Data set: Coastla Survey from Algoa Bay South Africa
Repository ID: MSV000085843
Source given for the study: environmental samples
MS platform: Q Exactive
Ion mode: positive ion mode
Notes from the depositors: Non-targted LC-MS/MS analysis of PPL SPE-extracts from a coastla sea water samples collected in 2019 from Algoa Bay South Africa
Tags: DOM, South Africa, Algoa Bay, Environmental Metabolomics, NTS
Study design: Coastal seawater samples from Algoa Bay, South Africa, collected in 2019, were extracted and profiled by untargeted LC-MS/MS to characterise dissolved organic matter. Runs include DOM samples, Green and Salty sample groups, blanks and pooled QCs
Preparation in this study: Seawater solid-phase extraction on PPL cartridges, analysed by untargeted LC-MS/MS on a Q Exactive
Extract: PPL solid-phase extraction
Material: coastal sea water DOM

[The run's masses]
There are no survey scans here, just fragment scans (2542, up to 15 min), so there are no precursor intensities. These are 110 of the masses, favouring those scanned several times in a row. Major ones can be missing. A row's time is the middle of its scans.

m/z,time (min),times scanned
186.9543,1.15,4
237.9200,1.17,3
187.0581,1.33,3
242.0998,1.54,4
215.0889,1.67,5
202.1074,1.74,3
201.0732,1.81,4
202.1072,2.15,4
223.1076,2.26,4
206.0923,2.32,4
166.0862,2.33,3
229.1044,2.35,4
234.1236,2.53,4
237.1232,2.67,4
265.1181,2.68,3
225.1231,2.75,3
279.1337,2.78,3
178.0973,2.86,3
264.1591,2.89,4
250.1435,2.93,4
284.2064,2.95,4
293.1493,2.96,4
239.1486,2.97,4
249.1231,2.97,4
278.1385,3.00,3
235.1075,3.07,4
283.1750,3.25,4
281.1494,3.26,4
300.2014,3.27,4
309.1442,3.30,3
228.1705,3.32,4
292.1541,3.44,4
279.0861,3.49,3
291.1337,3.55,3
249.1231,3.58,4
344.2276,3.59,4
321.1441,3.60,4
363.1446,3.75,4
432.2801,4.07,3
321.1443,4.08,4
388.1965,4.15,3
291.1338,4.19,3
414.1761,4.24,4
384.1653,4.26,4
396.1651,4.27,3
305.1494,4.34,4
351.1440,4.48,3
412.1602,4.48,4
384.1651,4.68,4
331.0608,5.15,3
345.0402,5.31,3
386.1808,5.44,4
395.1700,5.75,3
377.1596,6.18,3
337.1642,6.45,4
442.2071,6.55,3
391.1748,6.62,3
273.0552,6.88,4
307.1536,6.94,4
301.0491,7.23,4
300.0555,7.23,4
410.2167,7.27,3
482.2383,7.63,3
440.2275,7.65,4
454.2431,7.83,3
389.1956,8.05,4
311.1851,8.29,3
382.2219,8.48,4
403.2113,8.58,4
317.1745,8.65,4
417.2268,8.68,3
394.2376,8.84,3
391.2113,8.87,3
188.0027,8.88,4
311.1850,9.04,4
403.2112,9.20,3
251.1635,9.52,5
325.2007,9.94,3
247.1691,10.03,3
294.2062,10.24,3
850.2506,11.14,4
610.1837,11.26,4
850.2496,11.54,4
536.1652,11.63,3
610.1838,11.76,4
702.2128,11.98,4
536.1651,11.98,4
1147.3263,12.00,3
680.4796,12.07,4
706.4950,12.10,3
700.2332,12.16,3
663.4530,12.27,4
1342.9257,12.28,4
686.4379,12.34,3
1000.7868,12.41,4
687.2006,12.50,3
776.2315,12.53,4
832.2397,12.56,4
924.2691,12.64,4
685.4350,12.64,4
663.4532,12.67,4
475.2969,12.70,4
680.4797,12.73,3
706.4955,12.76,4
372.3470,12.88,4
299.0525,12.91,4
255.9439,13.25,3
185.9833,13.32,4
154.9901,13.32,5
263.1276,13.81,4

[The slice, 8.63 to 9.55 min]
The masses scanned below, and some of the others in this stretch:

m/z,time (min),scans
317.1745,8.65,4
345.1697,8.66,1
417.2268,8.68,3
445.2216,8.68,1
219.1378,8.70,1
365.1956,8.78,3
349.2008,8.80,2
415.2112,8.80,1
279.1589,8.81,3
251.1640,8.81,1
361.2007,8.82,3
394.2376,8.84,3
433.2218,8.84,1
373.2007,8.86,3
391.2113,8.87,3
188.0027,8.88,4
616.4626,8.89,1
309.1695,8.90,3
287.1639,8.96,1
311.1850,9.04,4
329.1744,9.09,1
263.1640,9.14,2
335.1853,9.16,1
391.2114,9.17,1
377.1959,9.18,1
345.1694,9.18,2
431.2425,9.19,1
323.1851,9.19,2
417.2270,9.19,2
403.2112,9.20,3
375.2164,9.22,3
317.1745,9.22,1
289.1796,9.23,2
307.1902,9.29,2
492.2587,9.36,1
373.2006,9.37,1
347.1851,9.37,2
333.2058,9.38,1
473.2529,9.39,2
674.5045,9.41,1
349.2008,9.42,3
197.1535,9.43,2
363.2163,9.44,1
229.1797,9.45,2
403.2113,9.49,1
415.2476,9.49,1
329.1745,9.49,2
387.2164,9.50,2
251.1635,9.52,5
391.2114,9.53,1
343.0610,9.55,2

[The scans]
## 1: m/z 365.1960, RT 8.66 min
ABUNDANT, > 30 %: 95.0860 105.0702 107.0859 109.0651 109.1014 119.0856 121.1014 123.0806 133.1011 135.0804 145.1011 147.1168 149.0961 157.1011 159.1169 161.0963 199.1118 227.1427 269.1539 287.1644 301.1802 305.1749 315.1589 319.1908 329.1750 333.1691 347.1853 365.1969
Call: Composition C20H29O6+; not identified further. (p = 0.99).
Annotated peaks: m/z 365.1969 C20H29O6+ precursor; m/z 347.1853 C20H27O5+; m/z 333.1691 C19H25O5+; m/z 329.1750 C20H25O4+; m/z 319.1908 C19H27O4+; m/z 315.1589 C19H23O4+; m/z 305.1749 C18H25O4+; m/z 301.1802 C19H25O3+; m/z 287.1644 C18H23O3+; m/z 269.1539 C18H21O2+; m/z 227.1427 C16H19O+; m/z 199.1118 C14H15O+; m/z 157.1011 C12H13+; m/z 147.1168 C11H15+; m/z 119.0856 C9H11+; m/z 109.1014 C8H13+; m/z 109.0651 C7H9O+; m/z 107.0859 C8H11+; m/z 105.0702 C8H9+; m/z 95.0860 C7H11+

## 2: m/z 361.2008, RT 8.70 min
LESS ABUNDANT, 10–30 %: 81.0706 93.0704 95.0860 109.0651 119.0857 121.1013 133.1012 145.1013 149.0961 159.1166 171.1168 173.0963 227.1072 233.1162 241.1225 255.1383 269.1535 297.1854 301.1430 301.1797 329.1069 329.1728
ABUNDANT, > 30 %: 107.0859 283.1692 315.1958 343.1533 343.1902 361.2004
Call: Composition C21H29O5+; not identified further. (p = 1.00).
Annotated peaks: m/z 361.2004 C21H29O5+ precursor; m/z 343.1902 C21H27O4+; m/z 315.1958 C20H27O3+; m/z 301.1797 C19H25O3+; m/z 301.1430 C18H21O4+; m/z 297.1854 C20H25O2+; m/z 283.1692 C19H23O2+; m/z 269.1535 C18H21O2+; m/z 255.1383 C17H19O2+; m/z 241.1225 C16H17O2+; m/z 227.1072 C15H15O2+; m/z 171.1168 C13H15+; m/z 119.0857 C9H11+; m/z 109.0651 C7H9O+; m/z 107.0859 C8H11+; m/z 95.0860 C7H11+; m/z 93.0704 C7H9+; m/z 81.0706 C6H9+

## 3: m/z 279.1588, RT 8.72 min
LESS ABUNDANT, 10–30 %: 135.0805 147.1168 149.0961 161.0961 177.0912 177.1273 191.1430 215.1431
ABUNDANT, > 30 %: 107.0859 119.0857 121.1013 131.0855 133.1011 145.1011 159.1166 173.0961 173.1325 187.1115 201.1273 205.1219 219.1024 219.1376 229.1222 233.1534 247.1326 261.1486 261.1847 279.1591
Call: Likely formula C16H22O4 ([M+H]+, ion C16H23O4+). (p = 0.91).
Annotated peaks: m/z 279.1591 C16H23O4+ precursor; m/z 261.1486 C16H21O3+; m/z 247.1326 C15H19O3+; m/z 233.1534 C15H21O2+; m/z 229.1222 C15H17O2+; m/z 219.1376 C14H19O2+; m/z 219.1024 C13H15O3+; m/z 215.1431 C15H19O+; m/z 205.1219 C13H17O2+; m/z 201.1273 C14H17O+; m/z 191.1430 C13H19O+; m/z 187.1115 C13H15O+; m/z 177.1273 C12H17O+; m/z 177.0912 C11H13O2+; m/z 173.1325 C13H17+; m/z 147.1168 C11H15+; m/z 131.0855 C10H11+; m/z 119.0857 C9H11+; m/z 107.0859 C8H11+

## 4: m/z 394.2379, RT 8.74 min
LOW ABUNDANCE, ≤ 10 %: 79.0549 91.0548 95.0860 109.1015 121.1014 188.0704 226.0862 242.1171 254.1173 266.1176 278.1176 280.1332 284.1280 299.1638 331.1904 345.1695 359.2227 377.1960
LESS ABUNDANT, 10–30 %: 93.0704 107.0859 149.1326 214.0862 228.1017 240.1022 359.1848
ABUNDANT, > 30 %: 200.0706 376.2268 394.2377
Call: Composition C25H32NO3+; not identified further. (p = 1.00).
Annotated peaks: m/z 394.2377 C25H32NO3+ precursor; m/z 376.2268 C25H30NO2+; m/z 299.1638 C19H23O3+; m/z 284.1280 C17H18NO3+; m/z 280.1332 C18H18NO2+; m/z 278.1176 C18H16NO2+; m/z 266.1176 C17H16NO2+; m/z 254.1173 C16H16NO2+; m/z 242.1171 C15H16NO2+; m/z 240.1022 C15H14NO2+; m/z 228.1017 C14H14NO2+; m/z 226.0862 C14H12NO2+; m/z 214.0862 C13H12NO2+; m/z 200.0706 C12H10NO2+; m/z 188.0704 C11H10NO2+; m/z 149.1326 C11H17+; m/z 109.1015 C8H13+; m/z 107.0859 C8H11+; m/z 95.0860 C7H11+; m/z 93.0704 C7H9+; m/z 91.0548 C7H7+; m/z 79.0549 C6H7+

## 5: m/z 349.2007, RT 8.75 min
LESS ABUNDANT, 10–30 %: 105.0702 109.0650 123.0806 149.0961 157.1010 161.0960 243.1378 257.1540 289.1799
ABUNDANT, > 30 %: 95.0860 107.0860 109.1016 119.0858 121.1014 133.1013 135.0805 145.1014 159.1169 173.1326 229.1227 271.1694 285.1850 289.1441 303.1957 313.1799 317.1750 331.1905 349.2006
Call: Likely formula C20H28O5 ([M+H]+, ion C20H29O5+). (p = 0.72).
Annotated peaks: m/z 349.2006 C20H29O5+ precursor; m/z 331.1905 C20H27O4+; m/z 317.1750 C19H25O4+; m/z 313.1799 C20H25O3+; m/z 303.1957 C19H27O3+; m/z 289.1799 C18H25O3+; m/z 289.1441 C17H21O4+; m/z 285.1850 C19H25O2+; m/z 271.1694 C18H23O2+; m/z 257.1540 C17H21O2+; m/z 243.1378 C16H19O2+; m/z 229.1227 C15H17O2+; m/z 173.1326 C13H17+; m/z 157.1010 C12H13+; m/z 119.0858 C9H11+; m/z 109.1016 C8H13+; m/z 109.0650 C7H9O+; m/z 107.0860 C8H11+; m/z 105.0702 C8H9+; m/z 95.0860 C7H11+

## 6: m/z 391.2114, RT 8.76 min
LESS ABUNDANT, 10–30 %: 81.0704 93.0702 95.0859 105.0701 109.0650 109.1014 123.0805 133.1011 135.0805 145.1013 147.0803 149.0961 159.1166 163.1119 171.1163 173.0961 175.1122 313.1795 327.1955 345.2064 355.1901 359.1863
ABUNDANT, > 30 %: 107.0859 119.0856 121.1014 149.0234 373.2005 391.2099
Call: Likely formula C22H30O6 ([M+H]+, ion C22H31O6+). (p = 0.88).
Annotated peaks: m/z 391.2099 C22H31O6+ precursor; m/z 373.2005 C22H29O5+; m/z 359.1863 C21H27O5+; m/z 355.1901 C22H27O4+; m/z 345.2064 C21H29O4+; m/z 327.1955 C21H27O3+; m/z 313.1795 C20H25O3+; m/z 175.1122 C12H15O+; m/z 171.1163 C13H15+; m/z 163.1119 C11H15O+; m/z 149.0234 C8H5O3+; m/z 147.0803 C10H11O+; m/z 119.0856 C9H11+; m/z 109.1014 C8H13+; m/z 109.0650 C7H9O+; m/z 107.0859 C8H11+; m/z 105.0701 C8H9+; m/z 95.0859 C7H11+; m/z 93.0702 C7H9+; m/z 81.0704 C6H9+

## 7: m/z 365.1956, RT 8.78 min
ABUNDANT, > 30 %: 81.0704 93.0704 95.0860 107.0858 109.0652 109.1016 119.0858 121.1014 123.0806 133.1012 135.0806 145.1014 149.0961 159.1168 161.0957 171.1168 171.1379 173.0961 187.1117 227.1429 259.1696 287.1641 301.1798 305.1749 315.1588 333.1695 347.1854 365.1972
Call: Composition C20H29O6+; not identified further. (p = 1.00).
Annotated peaks: m/z 365.1972 C20H29O6+ precursor; m/z 347.1854 C20H27O5+; m/z 333.1695 C19H25O5+; m/z 315.1588 C19H23O4+; m/z 305.1749 C18H25O4+; m/z 301.1798 C19H25O3+; m/z 287.1641 C18H23O3+; m/z 259.1696 C17H23O2+; m/z 227.1429 C16H19O+; m/z 187.1117 C13H15O+; m/z 171.1379 C10H19O2+; m/z 171.1168 C13H15+; m/z 119.0858 C9H11+; m/z 109.1016 C8H13+; m/z 109.0652 C7H9O+; m/z 107.0858 C8H11+; m/z 95.0860 C7H11+; m/z 93.0704 C7H9+; m/z 81.0704 C6H9+

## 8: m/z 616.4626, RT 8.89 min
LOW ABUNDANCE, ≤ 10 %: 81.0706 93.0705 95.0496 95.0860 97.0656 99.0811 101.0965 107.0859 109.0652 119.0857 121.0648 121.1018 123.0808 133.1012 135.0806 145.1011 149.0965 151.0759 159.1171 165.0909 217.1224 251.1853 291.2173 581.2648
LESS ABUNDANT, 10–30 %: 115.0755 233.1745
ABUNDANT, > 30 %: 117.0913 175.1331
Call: [M+NH4]+ of C30H62O11; best candidate, uncertain: PPG (10), CC(O)COC(C)COC(C)COC(C)COC(C)COC(C)COC(C)COC(C)COC(C)COC(C)CO. (p = 0.66).
Annotated peaks: m/z 233.1745 C12H25O4+; m/z 175.1331 C9H19O3+; m/z 117.0913 C6H13O2+; m/z 115.0755 C6H11O2+; m/z 101.0965 C6H13O+; m/z 99.0811 C6H11O+; m/z 97.0656 C6H9O+
Ranked candidates for C30H62O11 [M+NH4]+: 0.66 PPG (10), CC(O)COC(C)COC(C)COC(C)COC(C)COC(C)COC(C)COC(C)COC(C)COC(C)CO; 0.07 CC(O)COC(C)COC(C)COC(C)COC(C)COCC(C)OCC(C)OCC(C)OCC(C)OCC(C)O; 0.27 not listed

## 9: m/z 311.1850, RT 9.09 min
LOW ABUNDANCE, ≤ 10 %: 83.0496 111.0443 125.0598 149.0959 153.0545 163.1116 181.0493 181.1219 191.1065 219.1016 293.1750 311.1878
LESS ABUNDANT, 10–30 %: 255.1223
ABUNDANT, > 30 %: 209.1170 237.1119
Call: Likely formula C17H26O5 ([M+H]+, ion C17H27O5+). (p = 0.83).
Annotated peaks: m/z 311.1878 C17H27O5+ precursor; m/z 293.1750 C17H25O4+; m/z 255.1223 C13H19O5+; m/z 237.1119 C13H17O4+; m/z 209.1170 C12H17O3+; m/z 191.1065 C12H15O2+; m/z 181.0493 C9H9O4+; m/z 153.0545 C8H9O3+; m/z 111.0443 C6H7O2+

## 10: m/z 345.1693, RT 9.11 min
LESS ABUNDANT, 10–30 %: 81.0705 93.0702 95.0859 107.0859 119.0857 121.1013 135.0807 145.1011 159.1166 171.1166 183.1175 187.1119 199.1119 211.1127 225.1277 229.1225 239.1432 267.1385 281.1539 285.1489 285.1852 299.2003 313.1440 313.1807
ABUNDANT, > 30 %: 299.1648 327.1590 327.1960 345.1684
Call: Composition C20H25O5+; not identified further. (p = 1.00).
Annotated peaks: m/z 345.1684 C20H25O5+ precursor; m/z 327.1590 C20H23O4+; m/z 313.1440 C19H21O4+; m/z 299.1648 C19H23O3+; m/z 285.1489 C18H21O3+; m/z 281.1539 C19H21O2+; m/z 267.1385 C18H19O2+; m/z 239.1432 C17H19O+; m/z 229.1225 C15H17O2+; m/z 225.1277 C16H17O+; m/z 211.1127 C15H15O+; m/z 199.1119 C14H15O+; m/z 187.1119 C13H15O+; m/z 183.1175 C14H15+; m/z 171.1166 C13H15+; m/z 119.0857 C9H11+; m/z 107.0859 C8H11+; m/z 95.0859 C7H11+; m/z 93.0702 C7H9+; m/z 81.0705 C6H9+

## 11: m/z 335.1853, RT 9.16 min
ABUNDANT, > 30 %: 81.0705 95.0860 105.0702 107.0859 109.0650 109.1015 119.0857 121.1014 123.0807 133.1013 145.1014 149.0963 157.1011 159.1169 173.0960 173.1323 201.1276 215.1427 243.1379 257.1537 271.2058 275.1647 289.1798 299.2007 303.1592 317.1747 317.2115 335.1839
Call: Composition C19H27O5+; not identified further. (p = 1.00).
Annotated peaks: m/z 335.1839 C19H27O5+ precursor; m/z 317.1747 C19H25O4+; m/z 303.1592 C18H23O4+; m/z 289.1798 C18H25O3+; m/z 275.1647 C17H23O3+; m/z 257.1537 C17H21O2+; m/z 243.1379 C16H19O2+; m/z 215.1427 C15H19O+; m/z 201.1276 C14H17O+; m/z 173.1323 C13H17+; m/z 157.1011 C12H13+; m/z 119.0857 C9H11+; m/z 109.1015 C8H13+; m/z 109.0650 C7H9O+; m/z 107.0859 C8H11+; m/z 105.0702 C8H9+; m/z 95.0860 C7H11+; m/z 81.0705 C6H9+

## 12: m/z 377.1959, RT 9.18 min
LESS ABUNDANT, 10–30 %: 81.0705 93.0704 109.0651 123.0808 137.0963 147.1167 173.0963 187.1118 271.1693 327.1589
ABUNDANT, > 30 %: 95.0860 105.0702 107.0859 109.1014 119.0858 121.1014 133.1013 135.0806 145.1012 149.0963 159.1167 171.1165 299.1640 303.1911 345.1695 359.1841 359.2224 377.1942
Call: Likely formula C21H28O6 ([M+H]+, ion C21H29O6+). (p = 0.84).
Annotated peaks: m/z 377.1942 C21H29O6+ precursor; m/z 345.1695 C20H25O5+; m/z 327.1589 C20H23O4+; m/z 299.1640 C19H23O3+; m/z 271.1693 C18H23O2+; m/z 187.1118 C13H15O+; m/z 171.1165 C13H15+; m/z 147.1167 C11H15+; m/z 137.0963 C9H13O+; m/z 119.0858 C9H11+; m/z 109.1014 C8H13+; m/z 109.0651 C7H9O+; m/z 107.0859 C8H11+; m/z 105.0702 C8H9+; m/z 95.0860 C7H11+; m/z 93.0704 C7H9+; m/z 81.0705 C6H9+

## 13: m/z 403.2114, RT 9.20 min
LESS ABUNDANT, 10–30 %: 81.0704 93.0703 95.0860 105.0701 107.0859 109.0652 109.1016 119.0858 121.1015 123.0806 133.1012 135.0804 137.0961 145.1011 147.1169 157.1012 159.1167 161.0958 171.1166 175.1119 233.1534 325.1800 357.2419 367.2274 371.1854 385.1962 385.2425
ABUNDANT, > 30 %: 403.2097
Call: Composition C23H31O6+; not identified further. (p = 1.00).
Annotated peaks: m/z 403.2097 C23H31O6+ precursor; m/z 371.1854 C22H27O5+; m/z 325.1800 C21H25O3+; m/z 233.1534 C15H21O2+; m/z 175.1119 C12H15O+; m/z 171.1166 C13H15+; m/z 157.1012 C12H13+; m/z 147.1169 C11H15+; m/z 137.0961 C9H13O+; m/z 119.0858 C9H11+; m/z 109.1016 C8H13+; m/z 109.0652 C7H9O+; m/z 107.0859 C8H11+; m/z 105.0701 C8H9+; m/z 95.0860 C7H11+; m/z 93.0703 C7H9+; m/z 81.0704 C6H9+

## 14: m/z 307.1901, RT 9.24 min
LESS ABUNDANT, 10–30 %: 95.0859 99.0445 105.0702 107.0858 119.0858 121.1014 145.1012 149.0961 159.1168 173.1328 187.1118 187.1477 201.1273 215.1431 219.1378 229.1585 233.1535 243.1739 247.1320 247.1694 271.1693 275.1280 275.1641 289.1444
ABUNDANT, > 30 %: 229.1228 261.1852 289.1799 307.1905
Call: Level 3: related to the [M+H]+ ion of parthenolide, C=C1C(=O)OC2C1CCC(C)=CCCC1(C)OC21, with +C3H6O (+58.0419 Da). Formula C18H26O4, [M+H]+. Treat the relationship as a lead only.
Annotated peaks: m/z 307.1905 C18H27O4+ precursor; m/z 289.1799 C18H25O3+; m/z 271.1693 C18H23O2+; m/z 261.1852 C17H25O2+; m/z 247.1694 C16H23O2+; m/z 243.1739 C17H23O+; m/z 233.1535 C15H21O2+; m/z 229.1585 C16H21O+; m/z 229.1228 C15H17O2+; m/z 219.1378 C14H19O2+; m/z 215.1431 C15H19O+; m/z 201.1273 C14H17O+; m/z 187.1477 C14H19+; m/z 187.1118 C13H15O+; m/z 119.0858 C9H11+; m/z 107.0858 C8H11+; m/z 105.0702 C8H9+; m/z 95.0859 C7H11+

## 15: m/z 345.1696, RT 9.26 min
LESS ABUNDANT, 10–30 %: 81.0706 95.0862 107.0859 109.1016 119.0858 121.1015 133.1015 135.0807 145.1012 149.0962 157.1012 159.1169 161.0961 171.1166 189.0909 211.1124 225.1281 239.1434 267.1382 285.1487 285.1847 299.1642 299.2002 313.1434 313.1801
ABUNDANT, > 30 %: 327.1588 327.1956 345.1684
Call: Composition C20H25O5+; not identified further. (p = 1.00).
Annotated peaks: m/z 345.1684 C20H25O5+ precursor; m/z 327.1588 C20H23O4+; m/z 313.1434 C19H21O4+; m/z 299.1642 C19H23O3+; m/z 285.1487 C18H21O3+; m/z 267.1382 C18H19O2+; m/z 239.1434 C17H19O+; m/z 225.1281 C16H17O+; m/z 211.1124 C15H15O+; m/z 189.0909 C12H13O2+; m/z 171.1166 C13H15+; m/z 157.1012 C12H13+; m/z 119.0858 C9H11+; m/z 109.1016 C8H13+; m/z 107.0859 C8H11+; m/z 95.0862 C7H11+; m/z 81.0706 C6H9+

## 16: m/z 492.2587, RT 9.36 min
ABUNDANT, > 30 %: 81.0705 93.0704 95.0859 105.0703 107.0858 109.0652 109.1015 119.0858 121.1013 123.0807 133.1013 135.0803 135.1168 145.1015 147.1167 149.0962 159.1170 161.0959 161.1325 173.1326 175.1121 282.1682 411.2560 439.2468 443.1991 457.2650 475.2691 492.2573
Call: Ion formula probably C26H38NO8+. (p = 0.82).
Annotated peaks: m/z 492.2573 C26H38NO8+ precursor; m/z 175.1121 C12H15O+; m/z 173.1326 C13H17+; m/z 161.1325 C12H17+; m/z 147.1167 C11H15+; m/z 135.1168 C10H15+; m/z 119.0858 C9H11+; m/z 109.1015 C8H13+; m/z 109.0652 C7H9O+; m/z 107.0858 C8H11+; m/z 105.0703 C8H9+; m/z 95.0859 C7H11+; m/z 93.0704 C7H9+; m/z 81.0705 C6H9+

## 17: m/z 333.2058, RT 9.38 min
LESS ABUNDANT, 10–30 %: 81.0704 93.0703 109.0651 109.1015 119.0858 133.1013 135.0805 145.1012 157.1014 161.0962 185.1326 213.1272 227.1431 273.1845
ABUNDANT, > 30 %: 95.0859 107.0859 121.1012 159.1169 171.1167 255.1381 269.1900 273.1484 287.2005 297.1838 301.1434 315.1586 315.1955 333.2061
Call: Likely formula C20H28O4 ([M+H]+, ion C20H29O4+). (p = 0.87).
Annotated peaks: m/z 333.2061 C20H29O4+ precursor; m/z 315.1955 C20H27O3+; m/z 287.2005 C19H27O2+; m/z 273.1845 C18H25O2+; m/z 273.1484 C17H21O3+; m/z 269.1900 C19H25O+; m/z 255.1381 C17H19O2+; m/z 227.1431 C16H19O+; m/z 213.1272 C15H17O+; m/z 185.1326 C14H17+; m/z 171.1167 C13H15+; m/z 157.1014 C12H13+; m/z 119.0858 C9H11+; m/z 109.1015 C8H13+; m/z 109.0651 C7H9O+; m/z 107.0859 C8H11+; m/z 95.0859 C7H11+; m/z 93.0703 C7H9+; m/z 81.0704 C6H9+

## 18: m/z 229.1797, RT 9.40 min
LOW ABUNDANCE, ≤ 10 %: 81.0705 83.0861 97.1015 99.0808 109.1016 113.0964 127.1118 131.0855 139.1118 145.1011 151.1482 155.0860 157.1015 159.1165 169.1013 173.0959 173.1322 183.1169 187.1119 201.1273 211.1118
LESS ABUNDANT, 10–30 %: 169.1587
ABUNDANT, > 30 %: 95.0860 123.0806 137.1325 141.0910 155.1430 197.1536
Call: Likely formula C13H24O3 ([M+H]+, ion C13H25O3+). (p = 0.99).
Annotated peaks: m/z 197.1536 C12H21O2+; m/z 169.1587 C11H21O+; m/z 155.1430 C10H19O+; m/z 151.1482 C11H19+; m/z 141.0910 C8H13O2+; m/z 139.1118 C9H15O+; m/z 137.1325 C10H17+; m/z 99.0808 C6H11O+; m/z 95.0860 C7H11+; m/z 83.0861 C6H11+; m/z 81.0705 C6H9+

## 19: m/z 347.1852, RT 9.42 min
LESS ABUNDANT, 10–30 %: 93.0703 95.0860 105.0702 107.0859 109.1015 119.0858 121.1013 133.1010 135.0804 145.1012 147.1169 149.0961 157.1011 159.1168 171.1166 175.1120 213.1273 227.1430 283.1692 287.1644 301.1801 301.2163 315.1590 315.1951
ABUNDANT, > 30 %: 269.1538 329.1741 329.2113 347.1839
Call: Composition C20H27O5+; not identified further. (p = 1.00).
Annotated peaks: m/z 347.1839 C20H27O5+ precursor; m/z 329.1741 C20H25O4+; m/z 315.1590 C19H23O4+; m/z 301.1801 C19H25O3+; m/z 287.1644 C18H23O3+; m/z 283.1692 C19H23O2+; m/z 269.1538 C18H21O2+; m/z 227.1430 C16H19O+; m/z 213.1273 C15H17O+; m/z 175.1120 C12H15O+; m/z 171.1166 C13H15+; m/z 157.1011 C12H13+; m/z 147.1169 C11H15+; m/z 119.0858 C9H11+; m/z 109.1015 C8H13+; m/z 107.0859 C8H11+; m/z 105.0702 C8H9+; m/z 95.0860 C7H11+; m/z 93.0703 C7H9+

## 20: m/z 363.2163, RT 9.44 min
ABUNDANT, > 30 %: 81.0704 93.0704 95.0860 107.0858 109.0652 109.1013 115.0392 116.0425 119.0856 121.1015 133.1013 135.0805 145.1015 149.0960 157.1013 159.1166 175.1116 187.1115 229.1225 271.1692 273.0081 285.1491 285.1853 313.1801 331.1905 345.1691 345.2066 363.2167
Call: Likely formula C21H30O5 ([M+H]+, ion C21H31O5+). (p = 0.85).
Annotated peaks: m/z 363.2167 C21H31O5+ precursor; m/z 345.2066 C21H29O4+; m/z 331.1905 C20H27O4+; m/z 313.1801 C20H25O3+; m/z 285.1853 C19H25O2+; m/z 285.1491 C18H21O3+; m/z 271.1692 C18H23O2+; m/z 229.1225 C15H17O2+; m/z 187.1115 C13H15O+; m/z 175.1116 C12H15O+; m/z 157.1013 C12H13+; m/z 119.0856 C9H11+; m/z 115.0392 C5H7O3+; m/z 109.1013 C8H13+; m/z 109.0652 C7H9O+; m/z 107.0858 C8H11+; m/z 95.0860 C7H11+; m/z 93.0704 C7H9+; m/z 81.0704 C6H9+

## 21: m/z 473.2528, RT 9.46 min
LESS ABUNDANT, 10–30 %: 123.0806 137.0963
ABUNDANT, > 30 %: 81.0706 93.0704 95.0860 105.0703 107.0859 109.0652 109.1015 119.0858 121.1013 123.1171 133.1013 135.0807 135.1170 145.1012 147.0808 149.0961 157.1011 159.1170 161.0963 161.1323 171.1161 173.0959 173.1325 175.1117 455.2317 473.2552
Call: Composition C27H37O7+; not identified further. (p = 1.00).
Annotated peaks: m/z 473.2552 C27H37O7+ precursor; m/z 175.1117 C12H15O+; m/z 173.1325 C13H17+; m/z 171.1161 C13H15+; m/z 161.1323 C12H17+; m/z 157.1011 C12H13+; m/z 147.0808 C10H11O+; m/z 137.0963 C9H13O+; m/z 135.1170 C10H15+; m/z 123.1171 C9H15+; m/z 119.0858 C9H11+; m/z 109.1015 C8H13+; m/z 109.0652 C7H9O+; m/z 107.0859 C8H11+; m/z 105.0703 C8H9+; m/z 95.0860 C7H11+; m/z 93.0704 C7H9+; m/z 81.0706 C6H9+

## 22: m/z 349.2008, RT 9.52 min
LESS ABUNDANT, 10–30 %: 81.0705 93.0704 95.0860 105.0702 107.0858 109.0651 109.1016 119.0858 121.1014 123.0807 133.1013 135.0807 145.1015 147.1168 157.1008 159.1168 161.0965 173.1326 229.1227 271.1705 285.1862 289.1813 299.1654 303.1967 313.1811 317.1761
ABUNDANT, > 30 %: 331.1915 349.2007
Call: Likely formula C20H28O5 ([M+H]+, ion C20H29O5+). (p = 0.78).
Annotated peaks: m/z 349.2007 C20H29O5+ precursor; m/z 331.1915 C20H27O4+; m/z 229.1227 C15H17O2+; m/z 173.1326 C13H17+; m/z 157.1008 C12H13+; m/z 147.1168 C11H15+; m/z 119.0858 C9H11+; m/z 109.1016 C8H13+; m/z 109.0651 C7H9O+; m/z 107.0858 C8H11+; m/z 105.0702 C8H9+; m/z 95.0860 C7H11+; m/z 93.0704 C7H9+; m/z 81.0705 C6H9+

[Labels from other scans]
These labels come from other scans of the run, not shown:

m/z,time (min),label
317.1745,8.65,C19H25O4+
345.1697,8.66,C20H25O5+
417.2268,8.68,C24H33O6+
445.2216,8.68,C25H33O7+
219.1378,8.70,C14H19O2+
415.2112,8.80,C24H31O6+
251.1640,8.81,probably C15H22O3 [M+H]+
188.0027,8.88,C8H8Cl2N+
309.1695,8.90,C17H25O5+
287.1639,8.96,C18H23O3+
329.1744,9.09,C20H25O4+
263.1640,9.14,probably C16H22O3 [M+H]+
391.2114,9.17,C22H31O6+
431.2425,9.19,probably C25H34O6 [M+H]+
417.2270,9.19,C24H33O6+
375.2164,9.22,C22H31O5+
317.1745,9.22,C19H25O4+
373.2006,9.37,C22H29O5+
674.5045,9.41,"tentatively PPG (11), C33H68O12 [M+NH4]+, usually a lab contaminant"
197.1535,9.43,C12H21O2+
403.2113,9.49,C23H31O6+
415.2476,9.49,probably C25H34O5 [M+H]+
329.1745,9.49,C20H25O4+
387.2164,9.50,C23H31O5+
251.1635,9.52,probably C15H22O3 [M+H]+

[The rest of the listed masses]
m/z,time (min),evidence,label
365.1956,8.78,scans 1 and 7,C20H29O6+
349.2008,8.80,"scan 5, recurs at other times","probably C20H28O5 [M+H]+ (perhaps background, or a peak's tail)"
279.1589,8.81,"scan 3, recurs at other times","probably C16H22O4 [M+H]+ (perhaps background, or a peak's tail)"
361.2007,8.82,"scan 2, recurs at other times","C21H29O5+ (perhaps background, or a peak's tail)"
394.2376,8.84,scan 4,C25H32NO3+
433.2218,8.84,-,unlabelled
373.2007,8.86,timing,probably [M+H-H2O]+ of the molecule that gives 391.2113 (C22H30O6)
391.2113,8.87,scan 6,probably C22H30O6 [M+H]+
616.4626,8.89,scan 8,"tentatively PPG (10), C30H62O11 [M+NH4]+, usually a lab contaminant"
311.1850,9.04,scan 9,probably C17H26O5 [M+H]+
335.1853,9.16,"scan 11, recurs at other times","C19H27O5+ (perhaps background, or a peak's tail)"
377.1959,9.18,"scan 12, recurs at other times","probably C21H28O6 [M+H]+ (perhaps background, or a peak's tail)"
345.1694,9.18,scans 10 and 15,C20H25O5+
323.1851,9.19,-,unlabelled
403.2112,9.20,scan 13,C23H31O6+
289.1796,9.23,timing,probably [M+H-H2O]+ of the molecule that gives 307.1902 (C18H26O4)
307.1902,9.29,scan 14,probably C18H26O4 [M+H]+
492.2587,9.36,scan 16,tentatively C26H38NO8+
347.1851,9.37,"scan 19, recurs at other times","C20H27O5+ (perhaps background, or a peak's tail)"
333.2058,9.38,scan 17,probably C20H28O4 [M+H]+
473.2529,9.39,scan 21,C27H37O7+
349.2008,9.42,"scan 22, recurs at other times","probably C20H28O5 [M+H]+ (perhaps background, or a peak's tail)"
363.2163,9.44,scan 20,probably C21H30O5 [M+H]+
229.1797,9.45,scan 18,probably C13H24O3 [M+H]+
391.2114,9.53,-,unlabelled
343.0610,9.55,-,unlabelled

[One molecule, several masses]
- At 8.87 min, 2 masses probably come from one molecule, C22H30O6: 391.2113 [M+H]+ and 373.2007 [M+H-H2O]+.
- At 9.29 min, 2 masses probably come from one molecule, C18H26O4: 307.1902 [M+H]+ and 289.1796 [M+H-H2O]+.